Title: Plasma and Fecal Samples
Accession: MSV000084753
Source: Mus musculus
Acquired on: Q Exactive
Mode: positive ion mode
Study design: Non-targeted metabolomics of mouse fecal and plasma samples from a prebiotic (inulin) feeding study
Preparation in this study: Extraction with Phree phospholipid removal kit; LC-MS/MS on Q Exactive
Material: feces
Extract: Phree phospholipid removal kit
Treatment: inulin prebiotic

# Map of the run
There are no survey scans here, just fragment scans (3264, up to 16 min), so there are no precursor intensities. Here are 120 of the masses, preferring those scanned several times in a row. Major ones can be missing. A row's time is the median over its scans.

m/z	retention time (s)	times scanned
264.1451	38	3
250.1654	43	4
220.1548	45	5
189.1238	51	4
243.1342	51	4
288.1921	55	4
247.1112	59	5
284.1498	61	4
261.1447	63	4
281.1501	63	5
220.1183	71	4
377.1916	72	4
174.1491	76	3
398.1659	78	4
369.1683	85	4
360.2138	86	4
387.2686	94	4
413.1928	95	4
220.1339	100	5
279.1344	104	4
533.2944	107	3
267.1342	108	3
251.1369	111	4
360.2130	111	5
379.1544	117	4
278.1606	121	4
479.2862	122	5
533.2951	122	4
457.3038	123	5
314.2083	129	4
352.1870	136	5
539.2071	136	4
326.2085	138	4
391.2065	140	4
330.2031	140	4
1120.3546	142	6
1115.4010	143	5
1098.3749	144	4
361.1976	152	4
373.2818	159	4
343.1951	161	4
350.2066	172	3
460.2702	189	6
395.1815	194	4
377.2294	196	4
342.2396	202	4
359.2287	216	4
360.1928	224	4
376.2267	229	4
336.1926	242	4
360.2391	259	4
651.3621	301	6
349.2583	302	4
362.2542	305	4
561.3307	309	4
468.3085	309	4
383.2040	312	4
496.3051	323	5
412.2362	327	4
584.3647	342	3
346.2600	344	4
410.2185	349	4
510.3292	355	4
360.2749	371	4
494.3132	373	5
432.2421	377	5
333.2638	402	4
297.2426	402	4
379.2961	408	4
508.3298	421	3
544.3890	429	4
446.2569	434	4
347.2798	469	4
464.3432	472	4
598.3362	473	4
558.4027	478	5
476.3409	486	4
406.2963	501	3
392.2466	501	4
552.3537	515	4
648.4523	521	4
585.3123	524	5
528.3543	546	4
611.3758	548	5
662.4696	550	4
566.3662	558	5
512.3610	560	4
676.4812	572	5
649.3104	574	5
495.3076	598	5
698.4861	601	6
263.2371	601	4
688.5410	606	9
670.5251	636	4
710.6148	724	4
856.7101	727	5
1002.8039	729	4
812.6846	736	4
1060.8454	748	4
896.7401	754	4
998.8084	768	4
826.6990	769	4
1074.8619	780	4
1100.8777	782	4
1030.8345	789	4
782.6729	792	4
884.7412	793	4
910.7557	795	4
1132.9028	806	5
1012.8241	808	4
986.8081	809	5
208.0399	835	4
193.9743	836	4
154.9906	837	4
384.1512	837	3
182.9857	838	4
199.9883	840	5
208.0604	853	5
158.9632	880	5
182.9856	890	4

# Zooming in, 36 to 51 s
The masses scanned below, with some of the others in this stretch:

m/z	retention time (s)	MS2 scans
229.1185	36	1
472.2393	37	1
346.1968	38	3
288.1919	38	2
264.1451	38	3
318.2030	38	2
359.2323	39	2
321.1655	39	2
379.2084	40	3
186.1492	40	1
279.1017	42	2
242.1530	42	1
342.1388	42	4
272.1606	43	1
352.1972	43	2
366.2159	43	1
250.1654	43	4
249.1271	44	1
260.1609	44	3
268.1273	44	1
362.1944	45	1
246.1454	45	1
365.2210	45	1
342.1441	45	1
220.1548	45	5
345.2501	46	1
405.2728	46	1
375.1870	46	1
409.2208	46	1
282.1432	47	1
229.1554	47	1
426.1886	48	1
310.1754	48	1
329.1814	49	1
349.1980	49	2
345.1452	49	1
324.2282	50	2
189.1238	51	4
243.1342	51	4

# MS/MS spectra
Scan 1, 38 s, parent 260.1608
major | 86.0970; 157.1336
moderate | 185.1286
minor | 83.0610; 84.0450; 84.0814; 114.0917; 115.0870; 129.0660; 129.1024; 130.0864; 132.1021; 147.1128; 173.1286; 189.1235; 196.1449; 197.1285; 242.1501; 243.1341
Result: Likely formula C11H21N3O4 ([M+H]+, ion C11H22N3O4+).
Assigned peaks:
m/z 84.0814 C5H10N+
m/z 86.0970 C5H12N+
m/z 157.1336 C8H17N2O+
m/z 185.1286 C9H17N2O2+ (C2H5NO2 lost)
m/z 189.1235 C8H17N2O3+ (C3H5NO lost)
m/z 197.1285 C10H17N2O2+ (CH5NO2 lost)
m/z 242.1501 C11H20N3O3+ (H2O lost)

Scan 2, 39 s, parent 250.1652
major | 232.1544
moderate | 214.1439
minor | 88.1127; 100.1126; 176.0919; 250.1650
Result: Level 3: related to *NC(C=O)C(O)C(O)C(O)CO with * = one 10:1 alkyl chain, with -C5H8 (-68.0626 Da). (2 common, 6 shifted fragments) Formula C11H23NO5, [M+H]+. The link is tentative.
Assigned peaks:
m/z 88.1127 C5H14N+
m/z 100.1126 C6H14N+
m/z 176.0919 C7H14NO4+ (C4H10O lost)
m/z 214.1439 C11H20NO3+ (2 H2O lost)
m/z 232.1544 C11H22NO4+ (H2O lost)
m/z 250.1650 C11H24NO5+ precursor

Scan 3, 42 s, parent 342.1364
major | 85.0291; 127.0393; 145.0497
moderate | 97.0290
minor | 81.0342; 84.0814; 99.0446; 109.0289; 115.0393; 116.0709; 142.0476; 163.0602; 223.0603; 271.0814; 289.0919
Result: Small ions: 99.0446 C5H7O2+, 97.0290 C5H5O2+, 85.0291 C4H5O2+. Candidate ion formulas, none certain: C16H24NO5S+ 0.38.

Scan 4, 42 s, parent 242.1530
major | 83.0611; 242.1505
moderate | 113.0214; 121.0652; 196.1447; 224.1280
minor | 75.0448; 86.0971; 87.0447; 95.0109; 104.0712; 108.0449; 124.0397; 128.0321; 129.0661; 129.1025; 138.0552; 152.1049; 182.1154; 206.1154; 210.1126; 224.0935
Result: Small ions: 86.0971 C5H12N+.

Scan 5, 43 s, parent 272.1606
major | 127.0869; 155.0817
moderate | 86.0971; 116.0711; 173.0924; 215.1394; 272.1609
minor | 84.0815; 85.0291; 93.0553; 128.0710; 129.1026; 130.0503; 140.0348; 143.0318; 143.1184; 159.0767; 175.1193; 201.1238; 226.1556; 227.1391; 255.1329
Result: Likely Gly-Pro-Val, CC(C)C(NC(=O)C1CCCN1C(=O)CN)C(=O)O or a close isomer (C12H21N3O4, [M+H]+). Class: Polypeptides.
Assigned peaks:
m/z 84.0815 C5H10N+
m/z 85.0291 C4H5O2+
m/z 86.0971 C5H12N+
m/z 93.0553 C3H9O3+
m/z 116.0711 C5H10NO2+
m/z 127.0869 C6H11N2O+
m/z 129.1026 C6H13N2O+
m/z 143.1184 C7H15N2O+
m/z 155.0817 C7H11N2O2+
m/z 159.0767 C6H11N2O3+
m/z 173.0924 C7H13N2O3+ (C5H9NO lost)
m/z 201.1238 C9H17N2O3+ (C3H5NO lost)
m/z 215.1394 C10H19N2O3+ (C2H3NO lost)
m/z 272.1609 C12H22N3O4+ precursor

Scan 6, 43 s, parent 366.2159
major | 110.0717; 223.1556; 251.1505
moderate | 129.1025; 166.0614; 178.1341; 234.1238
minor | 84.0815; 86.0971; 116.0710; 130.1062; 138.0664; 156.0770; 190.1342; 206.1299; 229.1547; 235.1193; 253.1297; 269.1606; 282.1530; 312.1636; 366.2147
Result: Tentatively CC(C)CC(N)C(=O)NC(Cc1cnc[nH]1)C(=O)N1CCCC1C(=O)O or a related isomer (C17H27N5O4, [M+H]+).
Assigned peaks:
m/z 84.0815 C5H10N+
m/z 86.0971 C5H12N+
m/z 110.0717 C5H8N3+
m/z 116.0710 C5H10NO2+
m/z 129.1025 C6H13N2O+
m/z 138.0664 C6H8N3O+
m/z 166.0614 C7H8N3O2+
m/z 178.1341 C10H16N3+
m/z 223.1556 C11H19N4O+
m/z 234.1238 C12H16N3O2+
m/z 235.1193 C11H15N4O2+
m/z 251.1505 C12H19N4O2+
m/z 366.2147 C17H28N5O4+ precursor
Candidates for C17H27N5O4 [M+H]+, with the chance of each:
CC(C)CC(N)C(=O)NC(Cc1cnc[nH]1)C(=O)N1CCCC1C(=O)O, p=0.22
CCC(C)C(N)C(=O)NC(Cc1cnc[nH]1)C(=O)N1CCCC1C(=O)O, p=0.17
none of these, p=0.61

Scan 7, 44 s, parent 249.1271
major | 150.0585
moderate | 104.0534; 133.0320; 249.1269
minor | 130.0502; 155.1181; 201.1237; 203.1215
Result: Level 3: related to the [M+H]+ ion of Met-C4:0, CCCC(=O)NC(CCSC)C(=O)O, with +CH3N (+29.0265 Da). 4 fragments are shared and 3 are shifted. Ion C10H21N2O3S+, neutral C10H20N2O3S. The link is tentative.
Assigned peaks:
m/z 104.0534 C4H10NS+
m/z 133.0320 C5H9O2S+
m/z 150.0585 C5H12NO2S+ (C5H9NO lost)
m/z 155.1181 C8H15N2O+ (C2H6O2S lost)
m/z 201.1237 C9H17N2O3+ (CH4S lost)
m/z 203.1215 C9H19N2OS+ (CH2O2 lost)
m/z 249.1269 C10H21N2O3S+ precursor

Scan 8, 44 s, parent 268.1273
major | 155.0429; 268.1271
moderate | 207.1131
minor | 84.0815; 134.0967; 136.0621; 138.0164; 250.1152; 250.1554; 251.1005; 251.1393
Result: Likely formula C10H19N3O4 ([M+Na]+, ion C10H19N3NaO4+). Class: Carboxylic acids and derivatives.
Assigned peaks:
m/z 84.0815 C5H10N+
m/z 138.0164 C4H5NNaO3+
m/z 155.0429 C4H8N2NaO3+
m/z 268.1271 C10H19N3NaO4+ precursor

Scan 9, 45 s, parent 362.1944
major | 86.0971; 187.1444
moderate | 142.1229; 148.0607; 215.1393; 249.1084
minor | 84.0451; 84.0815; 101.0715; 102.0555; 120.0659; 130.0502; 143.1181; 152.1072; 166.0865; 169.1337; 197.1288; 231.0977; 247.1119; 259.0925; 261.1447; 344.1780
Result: Likely formula C15H27N3O7 ([M+H]+, ion C15H28N3O7+). Class: Polypeptides.
Assigned peaks:
m/z 84.0451 C4H6NO+
m/z 84.0815 C5H10N+
m/z 86.0971 C5H12N+
m/z 101.0715 C4H9N2O+
m/z 102.0555 C4H8NO2+
m/z 120.0659 C4H10NO3+
m/z 130.0502 C5H8NO3+
m/z 142.1229 C8H16NO+
m/z 143.1181 C7H15N2O+
m/z 148.0607 C5H10NO4+
m/z 152.1072 C9H14NO+
m/z 166.0865 C9H12NO2+
m/z 187.1444 C9H19N2O2+
m/z 197.1288 C10H17N2O2+
m/z 215.1393 C10H19N2O3+
m/z 231.0977 C9H15N2O5+
m/z 249.1084 C9H17N2O6+
Candidates for C15H27N3O7 [M+H]+, with the chance of each:
Leu-Thr-Glu, CC(C)CC(N)C(=O)NC(C(=O)NC(CCC(=O)O)C(=O)O)C(C)O, p=0.12
Ile-Thr-Glu, CCC(C)C(N)C(=O)NC(C(=O)NC(CCC(=O)O)C(=O)O)C(C)O, p=0.09
none of these, p=0.79

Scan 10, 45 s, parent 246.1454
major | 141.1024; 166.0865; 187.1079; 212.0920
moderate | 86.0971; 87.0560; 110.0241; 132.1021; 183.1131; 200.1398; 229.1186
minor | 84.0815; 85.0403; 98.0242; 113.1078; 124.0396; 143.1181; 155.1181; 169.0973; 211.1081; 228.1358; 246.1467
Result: Appears at about the same time as scan 8, and together they fit one molecule, C10H19N3O4, as [M+Na]+ there and [M+H]+ here. The ion is then C10H20N3O4+.
Assigned peaks:
m/z 85.0403 C3H5N2O+
m/z 86.0971 C5H12N+
m/z 87.0560 C3H7N2O+
m/z 98.0242 C4H4NO2+
m/z 110.0241 C5H4NO2+
m/z 113.1078 C6H13N2+
m/z 124.0396 C6H6NO2+
m/z 132.1021 C6H14NO2+
m/z 141.1024 C7H13N2O+
m/z 143.1181 C7H15N2O+
m/z 155.1181 C8H15N2O+ (C2H5NO3 lost)
m/z 166.0865 C9H12NO2+
m/z 169.0973 C8H13N2O2+ (C2H7NO2 lost)
m/z 183.1131 C9H15N2O2+ (CH5NO2 lost)
m/z 187.1079 C8H15N2O3+ (C2H5NO lost)
m/z 200.1398 C9H18N3O2+ (CH2O2 lost)
m/z 211.1081 C10H15N2O3+ (H2O + NH3 lost)
m/z 228.1358 C10H18N3O3+ (H2O lost)
m/z 229.1186 C10H17N2O4+ (NH3 lost)
m/z 246.1467 C10H20N3O4+ precursor
Candidates for C10H19N3O4 [M+H]+, with the chance of each:
Asparaginyl-Isoleucine, CCC(C)C(NC(=O)C(N)CC(N)=O)C(=O)O, p=0.18
Asn-Leu, CC(C)CC(NC(=O)C(N)CC(N)=O)C(=O)O, p=0.04
none of these, p=0.78

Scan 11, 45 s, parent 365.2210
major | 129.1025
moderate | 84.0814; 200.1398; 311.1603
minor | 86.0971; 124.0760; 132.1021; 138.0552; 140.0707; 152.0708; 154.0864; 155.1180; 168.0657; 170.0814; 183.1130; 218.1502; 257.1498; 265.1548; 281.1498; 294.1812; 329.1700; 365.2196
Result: Small ions: 86.0971 C5H12N+, 84.0814 C5H10N+. Commonly read as 84.0814 (lysine or pipecolate immonium), though other structures fit.

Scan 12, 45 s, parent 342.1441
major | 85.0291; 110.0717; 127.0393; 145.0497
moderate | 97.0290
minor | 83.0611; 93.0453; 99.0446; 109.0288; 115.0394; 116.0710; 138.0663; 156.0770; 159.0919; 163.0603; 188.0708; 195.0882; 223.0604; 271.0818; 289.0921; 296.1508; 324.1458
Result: Small ions: 156.0770 C6H10N3O2+, 99.0446 C5H7O2+, 97.0290 C5H5O2+, 85.0291 C4H5O2+. Candidate ion formulas, none certain: C18H20N3O4+ 0.11.

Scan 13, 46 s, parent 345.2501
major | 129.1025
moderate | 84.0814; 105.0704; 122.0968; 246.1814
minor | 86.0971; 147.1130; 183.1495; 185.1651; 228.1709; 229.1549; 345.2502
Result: Best ion formula, uncertain: C16H33N4O4+.
Assigned peaks:
m/z 84.0814 C5H10N+
m/z 86.0971 C5H12N+
m/z 105.0704 C8H9+
m/z 122.0968 C8H12N+
m/z 129.1025 C6H13N2O+
m/z 183.1495 C10H19N2O+
m/z 228.1709 C11H22N3O2+
m/z 246.1814 C11H24N3O3+ (C5H9NO lost)
m/z 345.2502 C16H33N4O4+ precursor
Candidates for C16H32N4O4 [M+H]+, with the chance of each:
Val-Lys-Val, CC(C)C(N)C(=O)NC(CCCCN)C(=O)NC(C(=O)O)C(C)C, p=0.13
Lys-Val-Val, CC(C)C(NC(=O)C(NC(=O)C(N)CCCCN)C(C)C)C(=O)O, p=0.08
none of these, p=0.79

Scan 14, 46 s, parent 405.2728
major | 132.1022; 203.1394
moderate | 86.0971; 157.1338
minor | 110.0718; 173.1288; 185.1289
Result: Ion formula C18H37N4O6+; adduct and structure open.
Assigned peaks:
m/z 86.0971 C5H12N+
m/z 132.1022 C6H14NO2+
m/z 157.1338 C8H17N2O+
m/z 185.1289 C9H17N2O2+
m/z 203.1394 C9H19N2O3+

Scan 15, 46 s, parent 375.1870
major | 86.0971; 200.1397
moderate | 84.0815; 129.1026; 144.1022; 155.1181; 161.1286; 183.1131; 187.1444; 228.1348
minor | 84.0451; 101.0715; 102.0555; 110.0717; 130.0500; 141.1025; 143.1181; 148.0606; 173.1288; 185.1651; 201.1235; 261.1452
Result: Likely formula C15H26N4O7 ([M+H]+, ion C15H27N4O7+).
Assigned peaks:
m/z 84.0451 C4H6NO+
m/z 84.0815 C5H10N+
m/z 86.0971 C5H12N+
m/z 101.0715 C4H9N2O+
m/z 102.0555 C4H8NO2+
m/z 110.0717 C5H8N3+
m/z 129.1026 C6H13N2O+
m/z 130.0500 C5H8NO3+
m/z 141.1025 C7H13N2O+
m/z 143.1181 C7H15N2O+
m/z 144.1022 C7H14NO2+
m/z 148.0606 C5H10NO4+
m/z 155.1181 C8H15N2O+
m/z 161.1286 C7H17N2O2+
m/z 173.1288 C8H17N2O2+
m/z 183.1131 C9H15N2O2+
m/z 185.1651 C10H21N2O+
m/z 187.1444 C9H19N2O2+
m/z 200.1397 C9H18N3O2+
m/z 201.1235 C9H17N2O3+
m/z 228.1348 C10H18N3O3+
m/z 261.1452 C11H21N2O5+

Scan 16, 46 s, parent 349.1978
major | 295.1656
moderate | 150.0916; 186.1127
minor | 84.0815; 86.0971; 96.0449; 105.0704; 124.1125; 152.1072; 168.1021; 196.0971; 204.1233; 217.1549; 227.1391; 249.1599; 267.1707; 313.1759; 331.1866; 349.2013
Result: Likely formula C15H28N2O7 ([M+H]+, ion C15H29N2O7+).
Assigned peaks:
m/z 150.0916 C9H12NO+
m/z 152.1072 C9H14NO+
m/z 168.1021 C9H14NO2+
m/z 186.1127 C9H16NO3+
m/z 217.1549 C10H21N2O3+
m/z 227.1391 C11H19N2O3+
m/z 249.1599 C14H21N2O2+
m/z 267.1707 C14H23N2O3+
m/z 295.1656 C15H23N2O4+ (3 H2O lost)
m/z 313.1759 C15H25N2O5+ (2 H2O lost)
m/z 331.1866 C15H27N2O6+ (H2O lost)
m/z 349.2013 C15H29N2O7+ precursor

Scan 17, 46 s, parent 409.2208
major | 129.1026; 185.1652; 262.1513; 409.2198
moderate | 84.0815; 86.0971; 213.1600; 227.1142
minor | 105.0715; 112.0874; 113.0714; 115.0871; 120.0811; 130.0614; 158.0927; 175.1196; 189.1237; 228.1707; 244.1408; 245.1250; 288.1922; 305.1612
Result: Small ions: 158.0927 C6H12N3O2+, 120.0811 C8H10N+, 115.0871 C5H11N2O+, 113.0714 C5H9N2O+, 86.0971 C5H12N+, 84.0815 C5H10N+. Commonly read as 86.0971 (leucine or isoleucine immonium), 84.0815 (lysine or pipecolate immonium), though other structures fit.

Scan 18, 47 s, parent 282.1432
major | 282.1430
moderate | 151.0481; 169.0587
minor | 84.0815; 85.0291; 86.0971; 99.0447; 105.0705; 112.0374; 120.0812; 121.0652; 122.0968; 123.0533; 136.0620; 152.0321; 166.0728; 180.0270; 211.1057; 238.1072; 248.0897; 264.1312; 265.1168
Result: Comes out with scan 1, and together they fit one molecule, C11H21N3O4, as [M+H]+ there and [M+Na]+ here. That would make the ion C11H21N3NaO4+.
Assigned peaks:
m/z 99.0447 C5H7O2+
m/z 105.0705 C8H9+
m/z 112.0374 C3H7NNaO2+
m/z 123.0533 C4H8N2NaO+
m/z 151.0481 C5H8N2NaO2+
m/z 152.0321 C5H7NNaO3+
m/z 169.0587 C5H10N2NaO3+
m/z 180.0270 C6H7NNaO4+
m/z 211.1057 C8H16N2NaO3+ (C3H5NO lost)
m/z 264.1312 C11H19N3NaO3+ (H2O lost)
m/z 265.1168 C11H18N2NaO4+ (NH3 lost)
m/z 282.1430 C11H21N3NaO4+ precursor

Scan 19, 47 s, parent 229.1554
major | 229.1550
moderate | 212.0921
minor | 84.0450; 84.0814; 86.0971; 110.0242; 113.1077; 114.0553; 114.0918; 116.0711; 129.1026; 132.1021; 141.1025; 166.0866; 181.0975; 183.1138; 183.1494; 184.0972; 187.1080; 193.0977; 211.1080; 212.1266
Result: Best ion formula, uncertain: C11H21N2O3+. Class: Carboxylic acids and derivatives.
Assigned peaks:
m/z 84.0450 C4H6NO+
m/z 84.0814 C5H10N+
m/z 86.0971 C5H12N+
m/z 110.0242 C5H4NO2+
m/z 113.1077 C6H13N2+
m/z 114.0553 C5H8NO2+
m/z 114.0918 C6H12NO+
m/z 116.0711 C5H10NO2+
m/z 129.1026 C6H13N2O+
m/z 132.1021 C6H14NO2+ (C5H7NO lost)
m/z 141.1025 C7H13N2O+ (C4H8O2 lost)
m/z 166.0866 C9H12NO2+
m/z 181.0975 C9H13N2O2+
m/z 183.1138 C9H15N2O2+ (C2H6O lost)
m/z 183.1494 C10H19N2O+ (CH2O2 lost)
m/z 184.0972 C9H14NO3+ (C2H7N lost)
m/z 187.1080 C8H15N2O3+ (C3H6 lost)
m/z 229.1550 C11H21N2O3+ precursor

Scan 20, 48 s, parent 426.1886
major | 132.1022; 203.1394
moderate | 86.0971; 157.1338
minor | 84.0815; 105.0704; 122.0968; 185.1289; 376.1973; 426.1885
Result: Small ions: 105.0704 C8H9+, 86.0971 C5H12N+. Commonly read as 86.0971 (leucine or isoleucine immonium), though other structures fit. Candidate ion formulas, none certain: C19H28N3O8+ 0.16; C20H32N3O3S2+ 0.13.

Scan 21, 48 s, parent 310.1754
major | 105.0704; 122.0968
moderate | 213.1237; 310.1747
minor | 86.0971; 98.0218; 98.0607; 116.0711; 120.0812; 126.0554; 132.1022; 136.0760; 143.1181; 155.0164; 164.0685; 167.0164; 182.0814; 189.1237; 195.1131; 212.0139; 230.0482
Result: Tentatively Pro-Pro-Pro, O=C(O)C1CCCN1C(=O)C1CCCN1C(=O)C1CCCN1 or a related isomer (C15H23N3O4, [M+H]+).
Assigned peaks:
m/z 86.0971 C5H12N+
m/z 105.0704 C8H9+
m/z 116.0711 C5H10NO2+
m/z 120.0812 C8H10N+
m/z 122.0968 C8H12N+
m/z 126.0554 C6H8NO2+
m/z 132.1022 C6H14NO2+
m/z 136.0760 C8H10NO+
m/z 143.1181 C7H15N2O+
m/z 182.0814 C9H12NO3+
m/z 189.1237 C8H17N2O3+
m/z 213.1237 C10H17N2O3+ (C5H7NO lost)
m/z 310.1747 C15H24N3O4+ precursor

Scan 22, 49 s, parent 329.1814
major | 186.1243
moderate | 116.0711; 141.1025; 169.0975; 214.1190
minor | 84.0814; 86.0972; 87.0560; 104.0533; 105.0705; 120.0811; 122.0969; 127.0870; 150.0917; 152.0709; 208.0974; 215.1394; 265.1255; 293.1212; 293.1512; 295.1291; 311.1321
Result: Tentatively Asn-Val-Pro, CC(C)C(NC(=O)C(N)CC(N)=O)C(=O)N1CCCC1C(=O)O or a related isomer (C14H24N4O5, [M+H]+). Class: Carboxylic acids and derivatives.
Assigned peaks:
m/z 105.0705 C8H9+
m/z 116.0711 C5H10NO2+
m/z 122.0969 C8H12N+
m/z 127.0870 C6H11N2O+
m/z 141.1025 C7H13N2O+
m/z 169.0975 C8H13N2O2+
m/z 186.1243 C8H16N3O2+
m/z 214.1190 C9H16N3O3+
m/z 215.1394 C10H19N2O3+

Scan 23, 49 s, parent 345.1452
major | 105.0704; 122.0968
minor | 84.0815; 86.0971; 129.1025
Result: Ion C18H21N2O5+; neutral C18H20N2O5, RDBE 10; structure open.
Assigned peaks:
m/z 105.0704 C8H9+
m/z 122.0968 C8H12N+
m/z 129.1025 C6H13N2O+

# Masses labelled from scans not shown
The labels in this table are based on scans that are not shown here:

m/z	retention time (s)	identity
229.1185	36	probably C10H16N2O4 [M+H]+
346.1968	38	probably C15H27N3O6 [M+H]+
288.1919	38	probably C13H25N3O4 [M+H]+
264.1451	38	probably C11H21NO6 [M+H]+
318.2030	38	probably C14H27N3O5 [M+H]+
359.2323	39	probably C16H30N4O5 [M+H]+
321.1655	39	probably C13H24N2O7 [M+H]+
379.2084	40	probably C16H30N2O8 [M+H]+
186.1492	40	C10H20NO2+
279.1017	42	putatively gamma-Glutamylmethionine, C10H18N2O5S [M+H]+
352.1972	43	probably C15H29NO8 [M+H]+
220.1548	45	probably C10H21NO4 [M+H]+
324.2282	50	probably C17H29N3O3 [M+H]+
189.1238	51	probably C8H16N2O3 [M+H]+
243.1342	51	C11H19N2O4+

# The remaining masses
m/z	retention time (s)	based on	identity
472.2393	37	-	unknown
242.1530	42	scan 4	unknown
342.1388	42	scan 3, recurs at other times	unknown (perhaps background, or a peak's tail)
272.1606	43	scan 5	likely Gly-Pro-Val or an isomer, C12H21N3O4 [M+H]+
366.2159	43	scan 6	tentatively CC(C)CC(N)C(=O)NC(Cc1cnc[nH]1)C(=O)N1CCCC1C(=O)O or an isomer, C17H27N5O4 [M+H]+
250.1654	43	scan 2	probably C11H23NO5 [M+H]+
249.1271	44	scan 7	probably C10H20N2O3S [M+H]+
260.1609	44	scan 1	probably C11H21N3O4 [M+H]+
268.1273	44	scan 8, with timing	probably [M+Na]+ of the molecule that gives 246.1454 (C10H19N3O4)
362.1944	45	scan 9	probably C15H27N3O7 [M+H]+
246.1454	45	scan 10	probably C10H19N3O4 [M+H]+
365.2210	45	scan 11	unknown
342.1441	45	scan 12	unknown
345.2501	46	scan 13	tentatively C16H33N4O4+
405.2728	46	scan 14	C18H37N4O6+
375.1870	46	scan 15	probably C15H26N4O7 [M+H]+
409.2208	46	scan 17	unknown
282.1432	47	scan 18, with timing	probably [M+Na]+ of the molecule that gives 260.1609 (C11H21N3O4)
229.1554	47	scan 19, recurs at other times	tentatively C11H21N2O3+ (perhaps background, or a peak's tail)
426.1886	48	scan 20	unknown
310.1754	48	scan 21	tentatively Pro-Pro-Pro or an isomer, C15H23N3O4 [M+H]+
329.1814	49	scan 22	tentatively Asn-Val-Pro or an isomer, C14H24N4O5 [M+H]+
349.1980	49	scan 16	probably C15H28N2O7 [M+H]+
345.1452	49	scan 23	C18H21N2O5+

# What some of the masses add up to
- At 44 s, 2 masses probably come from one molecule, C11H21N3O4: 260.1609 [M+H]+ and 282.1432 [M+Na]+.
- At 45 s, 2 masses probably come from one molecule, C10H19N3O4: 246.1454 [M+H]+ and 268.1273 [M+Na]+.